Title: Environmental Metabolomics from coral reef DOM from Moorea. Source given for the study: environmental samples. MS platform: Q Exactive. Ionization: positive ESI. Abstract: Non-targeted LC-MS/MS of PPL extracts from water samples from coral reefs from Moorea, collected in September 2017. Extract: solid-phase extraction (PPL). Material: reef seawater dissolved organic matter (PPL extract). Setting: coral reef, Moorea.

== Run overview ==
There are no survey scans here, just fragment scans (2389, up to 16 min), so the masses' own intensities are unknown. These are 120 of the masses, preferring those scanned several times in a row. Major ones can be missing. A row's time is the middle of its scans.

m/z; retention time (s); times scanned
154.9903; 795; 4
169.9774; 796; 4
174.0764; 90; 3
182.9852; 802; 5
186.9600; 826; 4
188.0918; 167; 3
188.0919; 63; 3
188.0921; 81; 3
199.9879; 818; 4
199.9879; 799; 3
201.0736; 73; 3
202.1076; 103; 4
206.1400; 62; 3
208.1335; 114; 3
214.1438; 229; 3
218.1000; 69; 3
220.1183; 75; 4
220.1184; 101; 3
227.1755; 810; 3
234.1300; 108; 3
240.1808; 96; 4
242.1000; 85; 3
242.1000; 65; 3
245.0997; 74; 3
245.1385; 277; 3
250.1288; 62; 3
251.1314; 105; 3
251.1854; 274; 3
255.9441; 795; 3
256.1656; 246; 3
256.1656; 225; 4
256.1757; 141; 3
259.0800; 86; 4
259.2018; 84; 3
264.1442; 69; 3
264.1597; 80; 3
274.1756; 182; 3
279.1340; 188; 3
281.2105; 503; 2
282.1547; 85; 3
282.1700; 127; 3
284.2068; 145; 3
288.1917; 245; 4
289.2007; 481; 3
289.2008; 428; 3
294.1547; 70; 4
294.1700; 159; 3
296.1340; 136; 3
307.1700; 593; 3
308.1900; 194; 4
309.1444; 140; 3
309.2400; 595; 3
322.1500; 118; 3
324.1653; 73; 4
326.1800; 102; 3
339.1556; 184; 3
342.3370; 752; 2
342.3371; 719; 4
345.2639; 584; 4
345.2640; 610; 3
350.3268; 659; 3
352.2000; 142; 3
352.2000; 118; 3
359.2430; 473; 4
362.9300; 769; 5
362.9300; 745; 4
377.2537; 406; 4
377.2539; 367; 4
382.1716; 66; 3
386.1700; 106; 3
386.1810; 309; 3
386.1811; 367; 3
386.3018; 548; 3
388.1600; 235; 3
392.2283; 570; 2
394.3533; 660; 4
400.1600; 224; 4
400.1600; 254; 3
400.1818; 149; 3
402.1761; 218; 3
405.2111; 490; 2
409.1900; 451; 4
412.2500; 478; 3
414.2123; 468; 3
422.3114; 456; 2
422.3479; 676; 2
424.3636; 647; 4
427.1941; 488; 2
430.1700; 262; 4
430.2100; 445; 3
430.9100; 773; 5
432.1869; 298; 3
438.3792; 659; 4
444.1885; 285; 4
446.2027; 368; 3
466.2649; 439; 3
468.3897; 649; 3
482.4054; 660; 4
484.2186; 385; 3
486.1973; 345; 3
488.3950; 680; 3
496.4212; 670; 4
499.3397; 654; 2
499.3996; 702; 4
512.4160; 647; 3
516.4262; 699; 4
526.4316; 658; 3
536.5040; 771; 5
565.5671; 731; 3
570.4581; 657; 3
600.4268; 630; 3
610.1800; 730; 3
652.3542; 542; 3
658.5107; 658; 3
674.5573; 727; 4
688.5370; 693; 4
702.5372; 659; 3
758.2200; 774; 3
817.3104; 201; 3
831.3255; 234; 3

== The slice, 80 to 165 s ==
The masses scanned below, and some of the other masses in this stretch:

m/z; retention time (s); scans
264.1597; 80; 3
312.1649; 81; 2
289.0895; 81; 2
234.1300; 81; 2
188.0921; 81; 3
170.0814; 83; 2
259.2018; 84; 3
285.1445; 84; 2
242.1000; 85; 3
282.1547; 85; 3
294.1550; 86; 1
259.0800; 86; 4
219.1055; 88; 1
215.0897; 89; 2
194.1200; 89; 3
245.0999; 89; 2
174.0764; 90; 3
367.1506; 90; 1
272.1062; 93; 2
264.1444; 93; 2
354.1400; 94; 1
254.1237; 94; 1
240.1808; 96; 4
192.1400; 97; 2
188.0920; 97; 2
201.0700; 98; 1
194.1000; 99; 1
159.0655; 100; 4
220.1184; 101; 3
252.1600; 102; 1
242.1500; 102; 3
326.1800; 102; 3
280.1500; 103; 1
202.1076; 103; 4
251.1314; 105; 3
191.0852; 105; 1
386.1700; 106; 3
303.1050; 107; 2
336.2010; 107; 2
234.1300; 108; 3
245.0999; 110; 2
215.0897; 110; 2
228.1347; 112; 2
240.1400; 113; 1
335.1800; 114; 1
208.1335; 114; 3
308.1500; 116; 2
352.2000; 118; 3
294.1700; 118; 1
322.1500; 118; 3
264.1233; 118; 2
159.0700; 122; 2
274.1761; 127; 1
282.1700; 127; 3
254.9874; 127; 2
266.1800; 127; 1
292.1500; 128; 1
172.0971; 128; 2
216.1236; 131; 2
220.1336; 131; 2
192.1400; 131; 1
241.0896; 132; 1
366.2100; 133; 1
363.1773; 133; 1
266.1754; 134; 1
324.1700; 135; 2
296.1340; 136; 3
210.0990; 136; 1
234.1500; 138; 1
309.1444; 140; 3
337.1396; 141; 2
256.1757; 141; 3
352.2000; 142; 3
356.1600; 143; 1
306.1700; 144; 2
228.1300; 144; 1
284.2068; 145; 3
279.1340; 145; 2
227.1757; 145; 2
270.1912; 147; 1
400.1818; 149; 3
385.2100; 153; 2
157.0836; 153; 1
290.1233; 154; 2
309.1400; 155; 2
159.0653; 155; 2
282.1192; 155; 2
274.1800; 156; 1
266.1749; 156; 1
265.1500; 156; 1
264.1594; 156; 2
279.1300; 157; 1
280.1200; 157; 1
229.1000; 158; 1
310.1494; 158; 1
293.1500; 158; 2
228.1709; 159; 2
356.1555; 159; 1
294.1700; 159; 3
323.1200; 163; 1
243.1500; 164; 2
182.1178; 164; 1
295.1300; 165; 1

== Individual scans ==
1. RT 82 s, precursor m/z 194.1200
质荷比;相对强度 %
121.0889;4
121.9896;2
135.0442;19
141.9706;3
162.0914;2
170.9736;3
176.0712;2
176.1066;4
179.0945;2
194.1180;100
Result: Ion C11H16NO2+, likely [M+H]+ of C11H15NO2; structure open. Confidence 0.82.
Peak formulas, by exact mass:
  121.0889 C8H11N+•
  135.0442 C8H7O2+ (loss of C3H9N)
  162.0914 C10H12NO+ (loss of CH4O)
  176.1066 C11H14NO+ (loss of H2O)
  179.0945 C10H13NO2+•
  194.1180 C11H16NO2+ (precursor)

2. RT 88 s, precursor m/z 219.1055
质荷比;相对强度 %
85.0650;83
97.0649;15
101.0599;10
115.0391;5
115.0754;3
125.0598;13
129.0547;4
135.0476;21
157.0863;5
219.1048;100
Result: Tentative composition C10H19O3S+. This scan alone may not settle the call. Confidence 0.77.
Peak formulas, by exact mass:
  85.0650 C5H9O+ (loss of C5H10O2S)
  97.0649 C6H9O+ (loss of C4H10O2S)
  101.0599 C5H9O2+ (loss of C5H10OS)
  115.0391 C5H7O3+ (loss of C5H12S)
  115.0754 C6H11O2+ (loss of C4H8OS)
  125.0598 C7H9O2+
  129.0547 C6H9O3+ (loss of C4H10S)
  135.0476 C5H11O2S+ (loss of C5H8O)
  157.0863 C8H13O3+ (loss of C2H6S)
  219.1048 C10H19O3S+ (precursor)

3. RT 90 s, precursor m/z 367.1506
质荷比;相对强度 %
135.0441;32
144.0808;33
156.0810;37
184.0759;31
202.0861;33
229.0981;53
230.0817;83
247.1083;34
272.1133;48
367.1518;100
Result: Fragments with one fitting formula: 156.0810 C11H10N+, 144.0808 C10H10N+. No confident formula. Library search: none.

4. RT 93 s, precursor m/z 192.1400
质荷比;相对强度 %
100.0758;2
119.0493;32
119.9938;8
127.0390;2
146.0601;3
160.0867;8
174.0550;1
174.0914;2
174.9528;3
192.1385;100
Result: Tentative composition C12H18NO+. Confidence 0.86.
Peak formulas, by exact mass:
  100.0758 C5H10NO+ (loss of C7H8)
  119.0493 C8H7O+ (loss of C4H11N)
  192.1385 C12H18NO+ (precursor)

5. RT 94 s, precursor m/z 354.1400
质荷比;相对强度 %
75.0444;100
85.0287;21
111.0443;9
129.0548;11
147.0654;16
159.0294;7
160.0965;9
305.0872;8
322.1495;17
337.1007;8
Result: [M+NH4]+ of C13H20O10; a weak lead is COC1OC(C)C(O)C(O)C1OC1OC(C(=O)O)=CC(O)C1O or something close to it. Confidence 0.50.
Peak formulas, by exact mass:
  75.0444 C3H7O2+
  85.0287 C4H5O2+
  111.0443 C6H7O2+
  129.0548 C6H9O3+
  147.0654 C6H11O4+
  159.0294 C6H7O5+ (loss of C7H17NO5)
  160.0965 C7H14NO3+ (loss of C6H10O7)
  305.0872 C12H17O9+

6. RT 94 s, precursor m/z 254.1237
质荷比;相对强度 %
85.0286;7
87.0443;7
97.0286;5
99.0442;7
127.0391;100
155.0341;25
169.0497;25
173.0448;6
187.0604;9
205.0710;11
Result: Ion C9H20NO7+, likely [M+NH4]+ of C9H16O7; structure open. Confidence 0.98.
Peak formulas, by exact mass:
  85.0286 C4H5O2+
  87.0443 C4H7O2+ (loss of C5H13NO5)
  97.0286 C5H5O2+
  99.0442 C5H7O2+
  127.0391 C6H7O3+
  155.0341 C7H7O4+
  169.0497 C8H9O4+
  173.0448 C7H9O5+
  187.0604 C8H11O5+
  205.0710 C8H13O6+

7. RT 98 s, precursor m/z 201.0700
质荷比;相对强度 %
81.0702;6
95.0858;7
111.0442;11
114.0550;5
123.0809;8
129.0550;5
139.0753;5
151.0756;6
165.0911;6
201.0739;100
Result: Fragments with one fitting formula: 123.0809 C8H11O+, 114.0550 C5H8NO2+, 111.0442 C6H7O2+, 95.0858 C7H11+, 81.0702 C6H9+. No confident formula. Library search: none.

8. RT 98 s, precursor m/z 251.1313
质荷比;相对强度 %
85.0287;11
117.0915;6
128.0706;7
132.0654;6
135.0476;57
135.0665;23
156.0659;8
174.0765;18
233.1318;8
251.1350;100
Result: Fragments with one fitting formula: 135.0665 C6H7N4+, 117.0915 C6H13O2+. No confident formula. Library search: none.

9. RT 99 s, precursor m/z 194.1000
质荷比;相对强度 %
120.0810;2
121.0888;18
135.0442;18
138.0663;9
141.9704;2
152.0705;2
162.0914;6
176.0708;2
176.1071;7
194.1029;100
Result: Fragments with one fitting formula: 120.0810 C8H10N+. No confident formula. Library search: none.

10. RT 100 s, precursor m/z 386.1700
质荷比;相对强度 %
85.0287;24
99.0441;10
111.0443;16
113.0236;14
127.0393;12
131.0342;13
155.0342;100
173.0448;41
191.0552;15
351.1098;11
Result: Fragments with one fitting formula: 173.0448 C7H9O5+, 155.0342 C7H7O4+, 131.0342 C5H7O4+, 127.0393 C6H7O3+, 113.0236 C5H5O3+, 111.0443 C6H7O2+, 99.0441 C5H7O2+, 85.0287 C4H5O2+. No confident formula. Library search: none.

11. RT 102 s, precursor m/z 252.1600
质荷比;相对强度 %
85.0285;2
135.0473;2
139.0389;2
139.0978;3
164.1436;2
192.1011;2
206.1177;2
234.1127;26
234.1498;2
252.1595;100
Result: Tentative composition C14H22NO3+. This ion alone may not settle the call.

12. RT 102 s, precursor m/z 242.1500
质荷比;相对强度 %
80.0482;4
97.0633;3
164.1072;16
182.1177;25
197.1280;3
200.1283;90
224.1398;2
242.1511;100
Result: Ion C11H20N3O3+, likely [M+H]+ of C11H19N3O3; structure open. Confidence 0.97.
Peak formulas, by exact mass:
  164.1072 C10H14NO+ (loss of CH6N2O2)
  182.1177 C10H16NO2+ (loss of CH4N2O)
  200.1283 C10H18NO3+ (loss of CH2N2)
  242.1511 C11H20N3O3+ (precursor)
Structure candidates for C11H19N3O3 [M+H]+, most likely first:
  0.12 CC1(O)CC2CNC(=N)NC2(C)C(=O)CC1O
  0.09 CC12CC3CNC(=N)NC3(C)C(O)(CC1O)O2
  0.79 other

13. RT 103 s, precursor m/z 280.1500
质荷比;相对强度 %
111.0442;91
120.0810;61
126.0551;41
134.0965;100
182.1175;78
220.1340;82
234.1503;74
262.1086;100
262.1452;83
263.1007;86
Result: Fragments with one fitting formula: 120.0810 C8H10N+. Commonly read as 120.0810 (phenylalanine immonium), though other structures fit. No confident formula. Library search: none.

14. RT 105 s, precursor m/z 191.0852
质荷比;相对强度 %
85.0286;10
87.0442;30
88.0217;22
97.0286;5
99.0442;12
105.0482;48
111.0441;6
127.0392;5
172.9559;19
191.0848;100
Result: Ion C7H15N2O2S+, likely [M+H]+ of C7H14N2O2S; structure open. Confidence 0.80.
Peak formulas, by exact mass:
  85.0286 C4H5O2+ (loss of C3H10N2S)
  87.0442 C4H7O2+ (loss of C3H8N2S)
  88.0217 C3H6NS+ (loss of C4H9NO2)
  97.0286 C5H5O2+
  99.0442 C5H7O2+ (loss of C2H8N2S)
  105.0482 C3H9N2S+ (loss of C4H6O2)
  111.0441 C6H7O2+
  191.0848 C7H15N2O2S+ (precursor)

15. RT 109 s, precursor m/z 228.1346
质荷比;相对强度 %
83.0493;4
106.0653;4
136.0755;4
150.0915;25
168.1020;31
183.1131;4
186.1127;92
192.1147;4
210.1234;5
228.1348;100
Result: Tentative composition C10H18N3O3+. The call may need more than this one scan. Confidence 0.69.
Peak formulas, by exact mass:
  83.0493 C5H7O+ (loss of C5H11N3O2)
  106.0653 C7H8N+ (loss of C3H10N2O3)
  150.0915 C9H12NO+ (loss of CH6N2O2)
  168.1020 C9H14NO2+ (loss of CH4N2O)
  183.1131 C9H15N2O2+ (loss of CH3NO)
  186.1127 C9H16NO3+ (loss of CH2N2)
  210.1234 C10H16N3O2+ (loss of H2O)
  228.1348 C10H18N3O3+ (precursor)
Structure candidates for C10H17N3O3 [M+H]+, most likely first:
  0.11 CC(O)CNC(Cc1cncn1C)C(=O)O
  0.05 CC(CO)NC(Cc1cncn1C)C(=O)O
  0.84 other

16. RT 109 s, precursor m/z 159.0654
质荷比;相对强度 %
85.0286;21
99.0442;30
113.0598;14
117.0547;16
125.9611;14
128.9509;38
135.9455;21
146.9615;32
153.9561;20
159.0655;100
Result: Ion formula C7H11O4+; adduct and structure open. Possibly formed in the source.

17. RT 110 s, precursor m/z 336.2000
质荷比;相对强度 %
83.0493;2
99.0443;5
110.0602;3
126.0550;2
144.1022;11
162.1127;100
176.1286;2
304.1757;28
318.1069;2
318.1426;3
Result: Fragments with one fitting formula: 162.1127 C7H16NO3+, 144.1022 C7H14NO2+. No confident formula. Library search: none.

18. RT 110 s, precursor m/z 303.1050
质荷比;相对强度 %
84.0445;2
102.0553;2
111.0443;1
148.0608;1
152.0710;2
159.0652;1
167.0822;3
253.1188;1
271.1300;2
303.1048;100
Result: Ion formula C11H20NaO8+; adduct and structure open. This ion alone may not settle the call.

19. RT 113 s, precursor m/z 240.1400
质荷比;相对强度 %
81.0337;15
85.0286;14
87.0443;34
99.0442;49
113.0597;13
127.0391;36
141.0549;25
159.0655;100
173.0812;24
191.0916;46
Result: Fragments with one fitting formula: 81.0337 C5H5O+. No confident formula. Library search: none.

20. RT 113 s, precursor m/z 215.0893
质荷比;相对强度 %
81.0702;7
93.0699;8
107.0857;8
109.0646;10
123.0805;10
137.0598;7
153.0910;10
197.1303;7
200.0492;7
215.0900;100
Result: Ion C8H16NaO5+, likely [M+Na]+ of C8H16O5; structure open. This scan alone may not settle the call. Confidence 0.77.
Peak formulas, by exact mass:
  81.0702 C6H9+
  93.0699 C7H9+
  107.0857 C8H11+
  109.0646 C7H9O+
  123.0805 C8H11O+
  137.0598 C8H9O2+
  215.0900 C8H16NaO5+ (precursor)

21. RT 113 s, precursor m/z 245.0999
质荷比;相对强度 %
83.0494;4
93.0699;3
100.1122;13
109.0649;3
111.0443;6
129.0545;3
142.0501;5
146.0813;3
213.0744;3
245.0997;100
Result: Ion C9H18NaO6+, likely [M+Na]+ of C9H18O6; structure open. This scan alone may not settle the call. Confidence 0.81.
Peak formulas, by exact mass:
  83.0494 C5H7O+
  93.0699 C7H9+
  109.0649 C7H9O+
  111.0443 C6H7O2+
  129.0545 C6H9O3+
  213.0744 C8H14NaO5+ (loss of CH4O)
  245.0997 C9H18NaO6+ (precursor)

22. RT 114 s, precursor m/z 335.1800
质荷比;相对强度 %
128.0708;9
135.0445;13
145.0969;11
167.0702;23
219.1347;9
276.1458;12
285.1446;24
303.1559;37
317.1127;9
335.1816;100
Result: Fragments with one fitting formula: 145.0969 C6H13N2O2+, 128.0708 C6H10NO2+. No confident formula. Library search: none.

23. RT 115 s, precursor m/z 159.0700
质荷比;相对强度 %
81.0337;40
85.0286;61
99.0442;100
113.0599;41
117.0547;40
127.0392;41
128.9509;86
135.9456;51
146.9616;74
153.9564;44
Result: Likely inorganic or metal-containing ion. This scan alone may not settle the call. Confidence 0.78.

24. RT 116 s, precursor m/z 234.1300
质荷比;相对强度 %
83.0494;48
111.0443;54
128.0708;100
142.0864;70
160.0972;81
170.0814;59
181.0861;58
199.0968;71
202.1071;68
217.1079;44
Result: No confident formula. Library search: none.

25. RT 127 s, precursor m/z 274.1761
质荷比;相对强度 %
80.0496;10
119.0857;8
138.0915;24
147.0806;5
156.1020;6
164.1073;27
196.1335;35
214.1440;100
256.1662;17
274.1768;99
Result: Formula only (level 4): ion C12H24N3O4+; adduct uncertain.
Peak formulas, by exact mass:
  80.0496 C5H6N+ (loss of C7H18N2O4)
  119.0857 C9H11+
  138.0915 C8H12NO+ (loss of C4H12N2O3)
  147.0806 C10H11O+
  156.1020 C8H14NO2+ (loss of C4H10N2O2)
  164.1073 C10H14NO+
  196.1335 C11H18NO2+ (loss of CH6N2O2)
  214.1440 C11H20NO3+ (loss of CH4N2O)
  256.1662 C12H22N3O3+ (loss of H2O)
  274.1768 C12H24N3O4+ (precursor)

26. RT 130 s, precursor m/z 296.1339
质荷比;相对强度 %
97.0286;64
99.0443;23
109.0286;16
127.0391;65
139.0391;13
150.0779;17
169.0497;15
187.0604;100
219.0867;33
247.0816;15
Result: Ion C11H22NO8+, likely [M+NH4]+ of C11H18O8; structure open. Confidence 0.97.
Peak formulas, by exact mass:
  97.0286 C5H5O2+
  99.0443 C5H7O2+ (loss of C6H15NO6)
  109.0286 C6H5O2+
  127.0391 C6H7O3+
  139.0391 C7H7O3+
  169.0497 C8H9O4+
  187.0604 C8H11O5+
  219.0867 C9H15O6+ (loss of C2H7NO2)
  247.0816 C10H15O7+

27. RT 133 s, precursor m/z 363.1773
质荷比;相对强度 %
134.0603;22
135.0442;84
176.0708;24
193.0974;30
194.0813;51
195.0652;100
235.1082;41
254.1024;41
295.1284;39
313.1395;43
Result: Ion C15H27N2O8+, likely [M+H]+ of C15H26N2O8; structure open. Confidence 0.96.
Peak formulas, by exact mass:
  134.0603 C8H8NO+
  135.0442 C8H7O2+
  176.0708 C10H10NO2+
  193.0974 C10H13N2O2+
  194.0813 C10H12NO3+
  195.0652 C10H11O4+
  235.1082 C12H15N2O3+
  254.1024 C12H16NO5+
  295.1284 C14H19N2O5+
  313.1395 C14H21N2O6+
Structure candidates for C15H26N2O8 [M+H]+, most likely first:
  0.14 COC(=O)C1(OC)CC(O)C(NC(C)=O)C(C(NC(C)=O)C(C)O)O1 (in silico)
  0.86 other

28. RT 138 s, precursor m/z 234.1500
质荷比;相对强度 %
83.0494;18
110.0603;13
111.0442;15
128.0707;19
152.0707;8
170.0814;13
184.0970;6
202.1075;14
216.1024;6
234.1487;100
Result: Ion formula C14H20NO2+; adduct and structure open. Confidence 0.99.
Peak formulas, by exact mass:
  83.0494 C5H7O+ (loss of C9H13NO)
  110.0603 C6H8NO+ (loss of C8H12O)
  111.0442 C6H7O2+ (loss of C8H13N)
  128.0707 C6H10NO2+ (loss of C8H10)
  152.0707 C8H10NO2+ (loss of C6H10)
  234.1487 C14H20NO2+ (precursor)

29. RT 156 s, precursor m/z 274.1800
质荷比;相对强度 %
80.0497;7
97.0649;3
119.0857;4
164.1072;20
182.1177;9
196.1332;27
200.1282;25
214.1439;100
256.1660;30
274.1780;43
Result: Tentative composition C17H24NO2+. This ion alone may not settle the call.

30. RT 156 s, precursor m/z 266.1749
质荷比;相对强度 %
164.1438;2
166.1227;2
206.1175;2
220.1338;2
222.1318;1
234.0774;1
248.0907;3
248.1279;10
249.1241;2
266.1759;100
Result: Tentative composition C15H24NO3+.

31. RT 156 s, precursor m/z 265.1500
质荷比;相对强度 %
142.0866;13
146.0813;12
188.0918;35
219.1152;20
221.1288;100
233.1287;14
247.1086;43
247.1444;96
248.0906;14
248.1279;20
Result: Fragments with one fitting formula: 146.0813 C6H12NO3+. No confident formula. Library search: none.

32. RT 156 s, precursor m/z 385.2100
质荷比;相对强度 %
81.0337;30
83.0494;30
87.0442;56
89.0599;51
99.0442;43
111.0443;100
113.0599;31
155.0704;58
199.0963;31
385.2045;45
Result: Fragments with one fitting formula: 155.0704 C8H11O3+, 113.0599 C6H9O2+, 111.0443 C6H7O2+, 99.0442 C5H7O2+, 89.0599 C4H9O2+, 87.0442 C4H7O2+, 83.0494 C5H7O+, 81.0337 C5H5O+. Commonly read as 89.0599 (polyethylene glycol unit), though other structures fit. No confident formula. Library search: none.

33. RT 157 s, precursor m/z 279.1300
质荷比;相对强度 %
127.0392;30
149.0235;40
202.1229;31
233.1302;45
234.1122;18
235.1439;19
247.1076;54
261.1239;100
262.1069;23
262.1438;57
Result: Fragments with one fitting formula: 127.0392 C6H7O3+. No confident formula. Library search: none.

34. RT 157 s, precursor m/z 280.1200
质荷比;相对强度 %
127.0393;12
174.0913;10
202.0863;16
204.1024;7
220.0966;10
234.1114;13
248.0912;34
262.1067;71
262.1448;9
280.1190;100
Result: Fragments with one fitting formula: 127.0393 C6H7O3+. No confident formula. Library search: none.

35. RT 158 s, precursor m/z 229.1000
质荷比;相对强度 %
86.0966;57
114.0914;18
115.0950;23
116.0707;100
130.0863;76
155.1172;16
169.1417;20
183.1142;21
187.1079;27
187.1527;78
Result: Fragments with one fitting formula: 130.0863 C6H12NO2+, 116.0707 C5H10NO2+, 114.0914 C6H12NO+, 86.0966 C5H12N+. Commonly read as 86.0966 (leucine or isoleucine immonium), though other structures fit. No confident formula. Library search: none.

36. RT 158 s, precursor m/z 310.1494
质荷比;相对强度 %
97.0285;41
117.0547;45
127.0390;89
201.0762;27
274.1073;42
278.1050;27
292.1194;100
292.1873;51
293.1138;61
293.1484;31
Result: Ion formula C12H24NO8+; adduct and structure open. This scan alone may not settle the call.

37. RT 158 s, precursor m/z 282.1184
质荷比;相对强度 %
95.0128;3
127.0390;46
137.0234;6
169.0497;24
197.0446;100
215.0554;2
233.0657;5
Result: Ion C10H20NO8+, likely [M+NH4]+ of C10H16O8; structure open. Confidence 0.89.
Peak formulas, by exact mass:
  127.0390 C6H7O3+
  137.0234 C7H5O3+
  169.0497 C8H9O4+
  197.0446 C9H9O5+
  233.0657 C9H13O7+

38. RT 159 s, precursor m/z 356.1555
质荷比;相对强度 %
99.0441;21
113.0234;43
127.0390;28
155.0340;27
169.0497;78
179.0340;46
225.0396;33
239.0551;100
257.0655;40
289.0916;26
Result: Ion C13H26NO10+, likely [M+NH4]+ of C13H22O10; structure open. Confidence 0.89.
Peak formulas, by exact mass:
  99.0441 C5H7O2+
  113.0234 C5H5O3+
  127.0390 C6H7O3+
  155.0340 C7H7O4+
  169.0497 C8H9O4+
  179.0340 C9H7O4+
  225.0396 C10H9O6+
  239.0551 C11H11O6+
  257.0655 C11H13O7+
  289.0916 C12H17O8+

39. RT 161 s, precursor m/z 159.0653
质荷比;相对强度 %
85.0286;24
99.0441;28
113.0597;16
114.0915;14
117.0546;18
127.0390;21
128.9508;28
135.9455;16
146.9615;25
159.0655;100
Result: Ion formula C7H11O4+; adduct and structure open. Possibly formed in the source.

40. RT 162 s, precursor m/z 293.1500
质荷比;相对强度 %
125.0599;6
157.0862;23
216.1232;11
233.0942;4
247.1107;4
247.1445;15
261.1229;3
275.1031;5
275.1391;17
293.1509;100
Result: Ion formula C15H21N2O4+; adduct and structure open. Confidence 0.99.
Peak formulas, by exact mass:
  125.0599 C7H9O2+ (loss of C8H12N2O2)
  157.0862 C8H13O3+ (loss of C7H8N2O)
  216.1232 C10H18NO4+ (loss of C5H3N)
  247.1445 C14H19N2O2+ (loss of CH2O2)
  261.1229 C14H17N2O3+ (loss of CH4O)
  275.1391 C15H19N2O3+ (loss of H2O)
  293.1509 C15H21N2O4+ (precursor)

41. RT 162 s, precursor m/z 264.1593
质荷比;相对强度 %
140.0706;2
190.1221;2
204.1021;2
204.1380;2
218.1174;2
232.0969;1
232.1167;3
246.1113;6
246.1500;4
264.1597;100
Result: Ion formula C15H22NO3+; adduct and structure open. Confidence 0.91.
Peak formulas, by exact mass:
  140.0706 C7H10NO2+ (loss of C8H12O)
  190.1221 C12H16NO+ (loss of C3H6O2)
  204.1021 C12H14NO2+ (loss of C3H8O)
  204.1380 C13H18NO+ (loss of C2H4O2)
  218.1174 C13H16NO2+ (loss of C2H6O)
  246.1500 C15H20NO2+ (loss of H2O)
  264.1597 C15H22NO3+ (precursor)

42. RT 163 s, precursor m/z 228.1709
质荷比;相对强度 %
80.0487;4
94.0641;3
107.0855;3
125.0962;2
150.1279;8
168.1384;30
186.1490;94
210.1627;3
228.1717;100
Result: Tentative composition C11H22N3O2+. Confidence 0.80.
Peak formulas, by exact mass:
  150.1279 C10H16N+ (loss of CH6N2O2)
  168.1384 C10H18NO+ (loss of CH4N2O)
  186.1490 C10H20NO2+ (loss of CH2N2)
  228.1717 C11H22N3O2+ (precursor)

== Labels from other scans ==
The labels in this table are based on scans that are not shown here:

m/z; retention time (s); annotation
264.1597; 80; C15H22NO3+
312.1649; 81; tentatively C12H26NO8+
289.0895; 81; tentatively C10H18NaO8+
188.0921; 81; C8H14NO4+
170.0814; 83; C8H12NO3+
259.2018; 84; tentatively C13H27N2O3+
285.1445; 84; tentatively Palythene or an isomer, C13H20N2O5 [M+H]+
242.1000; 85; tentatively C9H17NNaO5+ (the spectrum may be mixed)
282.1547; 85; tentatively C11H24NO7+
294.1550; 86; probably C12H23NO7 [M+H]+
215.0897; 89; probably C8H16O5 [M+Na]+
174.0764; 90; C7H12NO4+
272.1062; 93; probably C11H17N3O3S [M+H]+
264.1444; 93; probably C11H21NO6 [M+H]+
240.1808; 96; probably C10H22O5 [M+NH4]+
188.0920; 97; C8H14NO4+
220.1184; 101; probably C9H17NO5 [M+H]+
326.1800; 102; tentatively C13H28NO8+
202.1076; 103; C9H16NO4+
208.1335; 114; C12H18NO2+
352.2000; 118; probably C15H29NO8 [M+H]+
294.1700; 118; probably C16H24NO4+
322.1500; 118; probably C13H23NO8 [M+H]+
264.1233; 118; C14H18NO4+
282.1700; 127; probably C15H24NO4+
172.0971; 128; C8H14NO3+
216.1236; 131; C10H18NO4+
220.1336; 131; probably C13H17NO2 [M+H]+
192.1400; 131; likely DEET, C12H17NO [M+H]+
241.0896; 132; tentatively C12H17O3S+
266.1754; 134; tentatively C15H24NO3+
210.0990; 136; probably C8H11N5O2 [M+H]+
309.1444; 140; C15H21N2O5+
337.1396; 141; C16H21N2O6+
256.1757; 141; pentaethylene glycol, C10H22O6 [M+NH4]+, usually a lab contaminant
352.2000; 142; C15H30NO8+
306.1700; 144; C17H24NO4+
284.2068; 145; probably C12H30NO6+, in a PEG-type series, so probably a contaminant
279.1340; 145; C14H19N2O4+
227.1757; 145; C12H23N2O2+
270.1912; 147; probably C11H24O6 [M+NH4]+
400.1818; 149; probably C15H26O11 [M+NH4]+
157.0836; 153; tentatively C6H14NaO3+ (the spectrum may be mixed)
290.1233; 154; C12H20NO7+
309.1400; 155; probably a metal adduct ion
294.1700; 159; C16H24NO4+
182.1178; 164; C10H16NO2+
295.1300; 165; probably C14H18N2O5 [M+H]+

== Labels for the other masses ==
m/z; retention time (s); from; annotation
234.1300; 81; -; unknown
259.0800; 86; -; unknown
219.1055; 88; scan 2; tentatively C10H19O3S+
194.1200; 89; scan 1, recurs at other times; probably C11H15NO2 [M+H]+ (perhaps background, or a peak's tail)
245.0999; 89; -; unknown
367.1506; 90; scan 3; unknown
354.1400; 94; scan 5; tentatively COC1OC(C)C(O)C(O)C1OC1OC(C(=O)O)=CC(O)C1O or an isomer, C13H20O10 [M+NH4]+
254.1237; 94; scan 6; probably C9H16O7 [M+NH4]+
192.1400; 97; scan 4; tentatively C12H18NO+
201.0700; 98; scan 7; unknown
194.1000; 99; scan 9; unknown
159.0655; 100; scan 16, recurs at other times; probably C7H11O4+ (perhaps background, or a peak's tail)
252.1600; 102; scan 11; tentatively C14H22NO3+
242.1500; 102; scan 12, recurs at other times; probably C11H19N3O3 [M+H]+ (perhaps background, or a peak's tail)
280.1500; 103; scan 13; unknown
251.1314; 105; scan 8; unknown
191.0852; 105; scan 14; probably C7H14N2O2S [M+H]+
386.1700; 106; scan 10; unknown
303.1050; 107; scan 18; probably C11H20NaO8+
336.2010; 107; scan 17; unknown
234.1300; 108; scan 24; unknown
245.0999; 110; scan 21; probably C9H18O6 [M+Na]+
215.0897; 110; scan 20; probably C8H16O5 [M+Na]+
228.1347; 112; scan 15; tentatively C10H18N3O3+
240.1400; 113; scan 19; unknown
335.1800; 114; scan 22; unknown
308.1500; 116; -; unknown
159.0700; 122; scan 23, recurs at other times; probably an inorganic or metal-containing ion (perhaps background, or a peak's tail)
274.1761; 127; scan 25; C12H24N3O4+
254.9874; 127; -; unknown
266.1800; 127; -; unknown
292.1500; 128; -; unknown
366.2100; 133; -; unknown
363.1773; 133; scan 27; probably C15H26N2O8 [M+H]+
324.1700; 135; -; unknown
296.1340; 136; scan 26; probably C11H18O8 [M+NH4]+
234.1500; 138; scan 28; C14H20NO2+
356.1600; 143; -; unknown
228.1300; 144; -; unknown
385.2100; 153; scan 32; unknown
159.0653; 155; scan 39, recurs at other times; probably C7H11O4+ (perhaps background, or a peak's tail)
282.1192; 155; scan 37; probably C10H16O8 [M+NH4]+
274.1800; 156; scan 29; tentatively C17H24NO2+
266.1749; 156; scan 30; tentatively C15H24NO3+
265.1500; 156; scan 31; unknown
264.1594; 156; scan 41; C15H22NO3+
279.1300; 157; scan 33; unknown
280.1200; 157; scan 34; unknown
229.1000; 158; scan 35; unknown
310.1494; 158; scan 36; probably C12H24NO8+
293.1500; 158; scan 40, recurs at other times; C15H21N2O4+ (perhaps background, or a peak's tail)
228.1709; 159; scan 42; tentatively C11H22N3O2+
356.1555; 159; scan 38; probably C13H22O10 [M+NH4]+
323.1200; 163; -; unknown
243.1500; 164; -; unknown